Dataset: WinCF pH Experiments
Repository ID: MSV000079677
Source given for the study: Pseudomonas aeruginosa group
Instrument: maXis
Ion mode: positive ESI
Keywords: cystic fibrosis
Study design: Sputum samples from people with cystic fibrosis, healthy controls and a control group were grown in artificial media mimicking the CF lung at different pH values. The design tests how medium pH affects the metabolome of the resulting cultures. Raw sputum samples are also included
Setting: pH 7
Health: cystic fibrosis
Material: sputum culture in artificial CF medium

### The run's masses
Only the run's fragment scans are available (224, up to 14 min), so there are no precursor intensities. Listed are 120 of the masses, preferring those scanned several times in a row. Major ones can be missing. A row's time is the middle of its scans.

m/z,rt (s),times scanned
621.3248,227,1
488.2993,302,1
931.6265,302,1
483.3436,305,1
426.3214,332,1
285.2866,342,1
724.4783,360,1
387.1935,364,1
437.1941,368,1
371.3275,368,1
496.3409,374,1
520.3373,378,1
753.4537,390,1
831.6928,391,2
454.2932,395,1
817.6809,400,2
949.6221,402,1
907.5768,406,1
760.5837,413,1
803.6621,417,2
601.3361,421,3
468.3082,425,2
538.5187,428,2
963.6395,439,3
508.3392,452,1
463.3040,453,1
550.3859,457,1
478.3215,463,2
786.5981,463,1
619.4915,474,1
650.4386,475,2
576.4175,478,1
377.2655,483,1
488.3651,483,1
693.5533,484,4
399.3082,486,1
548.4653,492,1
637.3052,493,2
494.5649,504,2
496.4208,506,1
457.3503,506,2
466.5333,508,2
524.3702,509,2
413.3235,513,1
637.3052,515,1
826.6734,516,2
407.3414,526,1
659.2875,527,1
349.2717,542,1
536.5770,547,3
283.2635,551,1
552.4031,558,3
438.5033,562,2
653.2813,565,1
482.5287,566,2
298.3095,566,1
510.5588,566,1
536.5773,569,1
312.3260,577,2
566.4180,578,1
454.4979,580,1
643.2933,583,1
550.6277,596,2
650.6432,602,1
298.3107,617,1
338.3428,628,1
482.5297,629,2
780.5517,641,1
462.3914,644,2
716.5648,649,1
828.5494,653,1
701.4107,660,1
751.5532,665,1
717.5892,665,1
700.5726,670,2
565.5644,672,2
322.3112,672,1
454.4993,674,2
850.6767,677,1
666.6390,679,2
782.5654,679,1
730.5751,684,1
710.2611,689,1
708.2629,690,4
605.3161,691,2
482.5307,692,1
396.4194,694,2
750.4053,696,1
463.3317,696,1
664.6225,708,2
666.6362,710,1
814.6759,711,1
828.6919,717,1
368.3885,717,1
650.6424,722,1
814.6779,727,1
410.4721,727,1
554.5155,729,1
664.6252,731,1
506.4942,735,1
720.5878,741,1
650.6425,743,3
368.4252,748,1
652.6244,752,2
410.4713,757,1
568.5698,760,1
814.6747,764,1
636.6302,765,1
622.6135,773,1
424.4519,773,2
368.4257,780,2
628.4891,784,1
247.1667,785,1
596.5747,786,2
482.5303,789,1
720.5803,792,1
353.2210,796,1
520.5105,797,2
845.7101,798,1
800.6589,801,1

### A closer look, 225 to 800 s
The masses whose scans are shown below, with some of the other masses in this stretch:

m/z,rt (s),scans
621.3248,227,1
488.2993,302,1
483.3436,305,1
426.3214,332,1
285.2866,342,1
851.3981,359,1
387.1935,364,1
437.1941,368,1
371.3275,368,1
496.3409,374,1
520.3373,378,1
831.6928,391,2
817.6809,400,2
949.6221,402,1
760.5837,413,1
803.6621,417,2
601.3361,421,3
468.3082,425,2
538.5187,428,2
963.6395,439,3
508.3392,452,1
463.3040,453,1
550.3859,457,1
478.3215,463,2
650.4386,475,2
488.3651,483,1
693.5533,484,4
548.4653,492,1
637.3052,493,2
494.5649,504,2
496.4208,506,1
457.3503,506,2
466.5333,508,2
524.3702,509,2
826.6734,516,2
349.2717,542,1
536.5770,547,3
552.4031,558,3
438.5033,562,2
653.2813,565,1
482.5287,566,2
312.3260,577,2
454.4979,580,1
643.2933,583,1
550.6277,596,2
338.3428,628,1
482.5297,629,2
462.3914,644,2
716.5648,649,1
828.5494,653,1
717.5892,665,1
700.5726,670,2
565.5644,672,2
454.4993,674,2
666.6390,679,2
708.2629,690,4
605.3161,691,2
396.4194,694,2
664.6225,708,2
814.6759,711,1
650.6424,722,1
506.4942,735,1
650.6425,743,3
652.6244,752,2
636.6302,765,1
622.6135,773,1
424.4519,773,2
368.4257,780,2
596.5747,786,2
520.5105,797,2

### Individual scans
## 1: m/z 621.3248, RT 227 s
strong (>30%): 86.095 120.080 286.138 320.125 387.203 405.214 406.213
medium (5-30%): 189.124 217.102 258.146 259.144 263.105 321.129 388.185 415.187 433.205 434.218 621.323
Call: Low-mass fragments fit 120.080 C8H10N+, 86.095 C5H12N+. Formula: undetermined. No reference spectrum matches.

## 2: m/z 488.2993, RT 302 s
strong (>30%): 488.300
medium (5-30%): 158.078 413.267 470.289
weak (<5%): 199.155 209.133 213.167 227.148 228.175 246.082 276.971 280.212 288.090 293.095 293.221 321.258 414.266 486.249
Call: Precursor loses H2O to 470.289, C2H5NO2 to 413.267. Tentatively glycocholic acid, CC(CCC(=O)NCC(=O)O)C1CCC2C3C(O)CC4CC(O)CCC4(C)C3CC(O)C12C or a related isomer (C26H43NO6, [M+Na]+). (p = 0.55). Likely class: Steroids and steroid derivatives.
Candidates for C26H43NO6 [M+Na]+, with the chance of each: glycocholic acid, CC(CCC(=O)NCC(=O)O)C1CCC2C3C(O)CC4CC(O)CCC4(C)C3CC(O)C12C 0.07; CC(CCC(=O)O)C1CCC2C3C(O)CC4CC(OC(=O)CN)CCC4(C)C3CC(O)C12C 0.03; other 0.90

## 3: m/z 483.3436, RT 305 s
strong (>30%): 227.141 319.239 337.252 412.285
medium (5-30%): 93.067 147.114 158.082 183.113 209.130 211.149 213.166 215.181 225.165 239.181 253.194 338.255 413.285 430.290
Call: Elutes with scan 2, and together they fit one molecule, C26H43NO6, as [M+Na]+ there and [M+NH4]+ here. Tentatively glycocholic acid, CC(CCC(=O)NCC(=O)O)C1CCC2C3C(O)CC4CC(O)CCC4(C)C3CC(O)C12C (C26H43NO6, [M+NH4]+). (p = 0.67).
Candidates for C26H43NO6 [M+NH4]+, with the chance of each: glycocholic acid, CC(CCC(=O)NCC(=O)O)C1CCC2C3C(O)CC4CC(O)CCC4(C)C3CC(O)C12C 0.67; glycohyocholic acid, CC(CCC(=O)NCC(=O)O)C1CCC2C3C(O)C(O)C4CC(O)CCC4(C)C3CCC12C 0.06; CC(CCC(=O)NCC(=O)O)C1CCC2C3(O)CCC4CC(O)CCC4(C)C3CC(O)C12C 0.03; other 0.24

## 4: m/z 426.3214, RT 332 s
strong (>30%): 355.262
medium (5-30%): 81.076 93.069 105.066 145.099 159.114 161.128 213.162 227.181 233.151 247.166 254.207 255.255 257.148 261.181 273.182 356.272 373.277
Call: [M+NH4]+ of C24H40O5; probably cholic acid, CC(CCC(=O)O)C1CCC2C3C(O)CC4CC(O)CCC4(C)C3CC(O)C12C or a near isomer.

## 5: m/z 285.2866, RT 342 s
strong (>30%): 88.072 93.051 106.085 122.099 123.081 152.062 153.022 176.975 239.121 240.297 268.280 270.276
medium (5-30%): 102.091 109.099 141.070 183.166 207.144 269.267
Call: Formula: undetermined. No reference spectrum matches.

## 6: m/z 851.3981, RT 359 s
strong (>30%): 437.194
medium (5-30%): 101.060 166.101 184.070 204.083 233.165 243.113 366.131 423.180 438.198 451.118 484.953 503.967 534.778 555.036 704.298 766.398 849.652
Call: Ion formula probably C48H60NaO12+. A better scan would help confirm this.

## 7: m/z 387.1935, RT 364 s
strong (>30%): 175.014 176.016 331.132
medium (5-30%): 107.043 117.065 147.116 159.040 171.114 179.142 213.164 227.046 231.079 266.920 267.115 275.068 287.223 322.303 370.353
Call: Precursor loses C4H8 to 331.132. Ion formula probably C21H27N2O5+. A better scan would help confirm this.

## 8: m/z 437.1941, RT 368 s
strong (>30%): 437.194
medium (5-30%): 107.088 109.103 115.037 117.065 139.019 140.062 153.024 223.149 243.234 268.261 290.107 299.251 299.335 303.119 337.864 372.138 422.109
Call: Ion formula probably C24H30NaO6+. A better scan would help confirm this.

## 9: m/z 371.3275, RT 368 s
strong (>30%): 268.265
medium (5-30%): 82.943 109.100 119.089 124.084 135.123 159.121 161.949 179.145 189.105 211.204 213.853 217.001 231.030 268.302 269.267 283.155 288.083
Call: Ion formula probably C21H43N2O3+. (p = 0.58)

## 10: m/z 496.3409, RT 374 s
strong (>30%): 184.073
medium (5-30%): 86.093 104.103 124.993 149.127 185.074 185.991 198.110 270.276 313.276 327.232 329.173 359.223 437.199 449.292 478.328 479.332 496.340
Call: Composition C24H51NO7P+; not identified further. A better scan would help confirm this. (p = 0.97)

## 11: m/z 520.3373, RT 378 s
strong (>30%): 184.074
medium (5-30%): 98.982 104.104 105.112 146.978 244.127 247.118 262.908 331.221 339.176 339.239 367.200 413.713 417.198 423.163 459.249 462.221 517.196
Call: Composition C26H51NO7P+; not identified further. A better scan would help confirm this. Some main peaks are unassigned, so the spectrum may be mixed.

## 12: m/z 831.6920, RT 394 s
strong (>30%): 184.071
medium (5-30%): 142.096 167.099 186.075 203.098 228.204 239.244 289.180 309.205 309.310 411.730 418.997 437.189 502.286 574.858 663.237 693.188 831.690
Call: Ion formula probably C47H96N2O7P+. A better scan would help confirm this.

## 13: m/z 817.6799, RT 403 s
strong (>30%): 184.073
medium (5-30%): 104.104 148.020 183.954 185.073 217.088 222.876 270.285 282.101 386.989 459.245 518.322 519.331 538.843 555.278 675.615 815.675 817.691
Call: Probably PC O-38:2, C46H90NO7P, as [M+NH4]+. (p = 0.75)

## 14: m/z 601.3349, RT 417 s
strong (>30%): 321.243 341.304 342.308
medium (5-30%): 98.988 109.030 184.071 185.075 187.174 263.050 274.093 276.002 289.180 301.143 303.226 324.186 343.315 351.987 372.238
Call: Ion formula probably C27H54O12P+. A better scan would help confirm this.

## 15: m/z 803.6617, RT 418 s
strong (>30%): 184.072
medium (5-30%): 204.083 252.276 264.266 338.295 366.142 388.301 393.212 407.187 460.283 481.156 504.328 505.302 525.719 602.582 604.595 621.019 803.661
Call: Ion formula probably C45H92N2O7P+.

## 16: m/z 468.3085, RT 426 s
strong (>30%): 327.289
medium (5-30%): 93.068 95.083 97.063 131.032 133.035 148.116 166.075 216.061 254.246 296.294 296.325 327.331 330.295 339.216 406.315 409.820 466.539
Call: LPE 17:0, C22H46NO7P, [M+H]+; lysophosphatidylethanolamine by its class-specific fragments.

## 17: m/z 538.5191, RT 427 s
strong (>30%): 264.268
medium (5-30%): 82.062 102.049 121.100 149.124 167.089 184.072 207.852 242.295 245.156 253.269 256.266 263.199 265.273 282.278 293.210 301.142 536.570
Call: [M+H]+ of Cer 18:1;O2/16:0, C34H67NO3 (rule-based lipid annotation).

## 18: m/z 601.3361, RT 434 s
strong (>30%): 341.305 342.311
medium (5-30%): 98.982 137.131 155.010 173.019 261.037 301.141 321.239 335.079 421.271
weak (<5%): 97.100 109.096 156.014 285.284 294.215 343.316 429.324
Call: [M+H]+ of LPI 18:0, C27H53O12P. (p = 0.94)

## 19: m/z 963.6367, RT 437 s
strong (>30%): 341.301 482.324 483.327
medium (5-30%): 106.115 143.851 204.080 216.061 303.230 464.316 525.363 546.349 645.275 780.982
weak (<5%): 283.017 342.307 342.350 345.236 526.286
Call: Composition C46H97N2O14P2+; not identified further. A better scan would help confirm this. (p = 0.93)

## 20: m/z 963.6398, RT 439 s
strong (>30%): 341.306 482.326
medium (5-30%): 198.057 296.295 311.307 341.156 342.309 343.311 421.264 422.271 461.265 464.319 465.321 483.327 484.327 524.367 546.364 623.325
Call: Composition C46H97N2O14P2+; not identified further. (p = 0.95)

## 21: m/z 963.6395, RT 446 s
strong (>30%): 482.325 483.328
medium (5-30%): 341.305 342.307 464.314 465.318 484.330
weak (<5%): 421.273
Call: Composition C46H97N2O14P2+; not identified further. (p = 0.95)

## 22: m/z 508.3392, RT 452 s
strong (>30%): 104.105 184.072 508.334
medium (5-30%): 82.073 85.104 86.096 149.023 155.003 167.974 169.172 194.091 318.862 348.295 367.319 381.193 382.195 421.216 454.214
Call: Precursor loses C2H8NO4P to 367.319. Ion formula probably C25H51NO7P+.

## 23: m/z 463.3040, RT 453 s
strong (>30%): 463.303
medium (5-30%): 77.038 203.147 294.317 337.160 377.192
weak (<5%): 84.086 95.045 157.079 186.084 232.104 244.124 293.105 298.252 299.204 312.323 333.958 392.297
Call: Formula: undetermined. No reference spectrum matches.

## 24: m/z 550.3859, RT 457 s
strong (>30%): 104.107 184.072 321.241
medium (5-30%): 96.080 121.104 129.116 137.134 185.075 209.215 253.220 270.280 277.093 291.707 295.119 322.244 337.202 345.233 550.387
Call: Likely formula C28H56NO7P ([M+H]+, ion C28H57NO7P+).

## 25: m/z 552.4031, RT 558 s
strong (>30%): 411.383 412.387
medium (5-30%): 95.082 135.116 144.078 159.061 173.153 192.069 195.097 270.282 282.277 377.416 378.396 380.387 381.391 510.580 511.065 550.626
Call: LPE 23:0, C28H58NO7P, [M+H]+; lysophosphatidylethanolamine by its class-specific fragments.

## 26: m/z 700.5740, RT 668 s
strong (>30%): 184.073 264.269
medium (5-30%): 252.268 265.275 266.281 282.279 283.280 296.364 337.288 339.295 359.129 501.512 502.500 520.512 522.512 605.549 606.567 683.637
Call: Lipid: HexCer 18:1;O2/16:0 (C40H77NO8, [M+H]+). Double-bond positions are not determined.

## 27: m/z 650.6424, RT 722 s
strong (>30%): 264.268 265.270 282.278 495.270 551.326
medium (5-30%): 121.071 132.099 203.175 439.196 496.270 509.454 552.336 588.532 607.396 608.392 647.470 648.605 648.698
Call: Fragments are those of a ceramide. Mass fits Cer 18:1;O2/24:0, C42H83NO3, as [M+H]+.

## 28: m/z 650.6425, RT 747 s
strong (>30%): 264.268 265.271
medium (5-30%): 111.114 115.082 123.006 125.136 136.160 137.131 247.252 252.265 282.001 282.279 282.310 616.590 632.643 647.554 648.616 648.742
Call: Cer 18:1;O2/24:0, C42H83NO3, [M+H]+; ceramide by its class-specific fragments.

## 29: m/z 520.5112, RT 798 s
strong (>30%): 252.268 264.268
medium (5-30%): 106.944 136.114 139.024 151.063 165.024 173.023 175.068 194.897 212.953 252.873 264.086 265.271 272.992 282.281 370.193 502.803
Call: The fragments point to ceramide: Cer 18:1;O2/16:0, C34H67NO3, [M+H-H2O]+.

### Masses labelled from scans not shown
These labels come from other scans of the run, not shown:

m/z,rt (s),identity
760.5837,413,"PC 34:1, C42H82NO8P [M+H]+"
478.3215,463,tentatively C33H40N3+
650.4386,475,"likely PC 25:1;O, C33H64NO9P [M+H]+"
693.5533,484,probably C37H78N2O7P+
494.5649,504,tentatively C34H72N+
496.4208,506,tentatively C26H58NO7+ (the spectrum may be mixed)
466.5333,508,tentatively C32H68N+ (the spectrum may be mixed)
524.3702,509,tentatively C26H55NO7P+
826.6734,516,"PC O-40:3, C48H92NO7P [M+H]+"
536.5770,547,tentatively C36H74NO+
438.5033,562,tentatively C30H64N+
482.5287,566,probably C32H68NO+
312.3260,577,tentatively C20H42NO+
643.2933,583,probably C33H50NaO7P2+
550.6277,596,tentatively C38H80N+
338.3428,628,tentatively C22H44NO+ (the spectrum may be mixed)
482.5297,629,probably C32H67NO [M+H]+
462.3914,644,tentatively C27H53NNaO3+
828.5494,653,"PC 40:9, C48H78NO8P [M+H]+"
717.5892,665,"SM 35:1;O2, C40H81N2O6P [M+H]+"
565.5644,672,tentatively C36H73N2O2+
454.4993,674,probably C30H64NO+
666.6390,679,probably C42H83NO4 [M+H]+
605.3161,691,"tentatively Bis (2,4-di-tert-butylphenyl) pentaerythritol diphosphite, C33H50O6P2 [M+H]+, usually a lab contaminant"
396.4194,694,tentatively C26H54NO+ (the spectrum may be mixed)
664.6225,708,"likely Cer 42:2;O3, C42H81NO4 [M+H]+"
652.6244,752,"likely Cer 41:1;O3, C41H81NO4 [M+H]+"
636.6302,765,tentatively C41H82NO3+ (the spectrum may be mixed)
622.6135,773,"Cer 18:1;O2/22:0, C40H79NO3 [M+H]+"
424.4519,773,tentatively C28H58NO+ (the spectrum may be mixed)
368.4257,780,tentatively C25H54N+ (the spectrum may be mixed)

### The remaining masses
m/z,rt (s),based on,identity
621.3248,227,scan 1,not assigned
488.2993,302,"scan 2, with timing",probably [M+Na]+ of the molecule that gives 483.3436 (tentatively glycocholic acid)
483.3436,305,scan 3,"tentatively glycocholic acid, C26H43NO6 [M+NH4]+"
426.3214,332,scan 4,"likely cholic acid or an isomer, C24H40O5 [M+NH4]+"
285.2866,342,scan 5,not assigned
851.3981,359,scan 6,tentatively C48H60NaO12+
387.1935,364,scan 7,tentatively C21H27N2O5+
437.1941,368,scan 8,tentatively C24H30NaO6+
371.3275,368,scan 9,tentatively C21H43N2O3+
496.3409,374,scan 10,probably C24H51NO7P+
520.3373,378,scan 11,probably C26H51NO7P+ (the spectrum may be mixed)
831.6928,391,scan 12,tentatively C47H96N2O7P+
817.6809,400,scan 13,"likely PC O-38:2, C46H90NO7P [M+NH4]+"
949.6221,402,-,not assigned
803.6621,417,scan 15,tentatively C45H92N2O7P+
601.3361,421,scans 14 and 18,"LPI 18:0, C27H53O12P [M+H]+"
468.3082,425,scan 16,"LPE 17:0, C22H46NO7P [M+H]+"
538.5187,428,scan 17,"Cer 18:1;O2/16:0, C34H67NO3 [M+H]+"
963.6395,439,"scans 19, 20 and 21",probably C46H97N2O14P2+
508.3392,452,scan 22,tentatively C25H51NO7P+
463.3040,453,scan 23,not assigned
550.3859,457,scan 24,probably C28H56NO7P [M+H]+
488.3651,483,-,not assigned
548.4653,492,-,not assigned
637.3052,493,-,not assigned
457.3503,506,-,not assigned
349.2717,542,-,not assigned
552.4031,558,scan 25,"LPE 23:0, C28H58NO7P [M+H]+"
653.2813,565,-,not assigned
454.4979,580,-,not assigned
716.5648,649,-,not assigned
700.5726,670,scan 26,"HexCer 18:1;O2/16:0, C40H77NO8 [M+H]+"
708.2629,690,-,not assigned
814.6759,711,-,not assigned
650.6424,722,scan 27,"Cer 18:1;O2/24:0, C42H83NO3 [M+H]+"
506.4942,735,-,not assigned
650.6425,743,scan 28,"Cer 18:1;O2/24:0, C42H83NO3 [M+H]+"
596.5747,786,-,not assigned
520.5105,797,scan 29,"Cer 18:1;O2/16:0, C34H67NO3 [M+H-H2O]+"

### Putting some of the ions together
- At 305 s, 2 masses probably come from one molecule, tentatively glycocholic acid (C26H43NO6): 483.3436 [M+NH4]+ and 488.2993 [M+Na]+.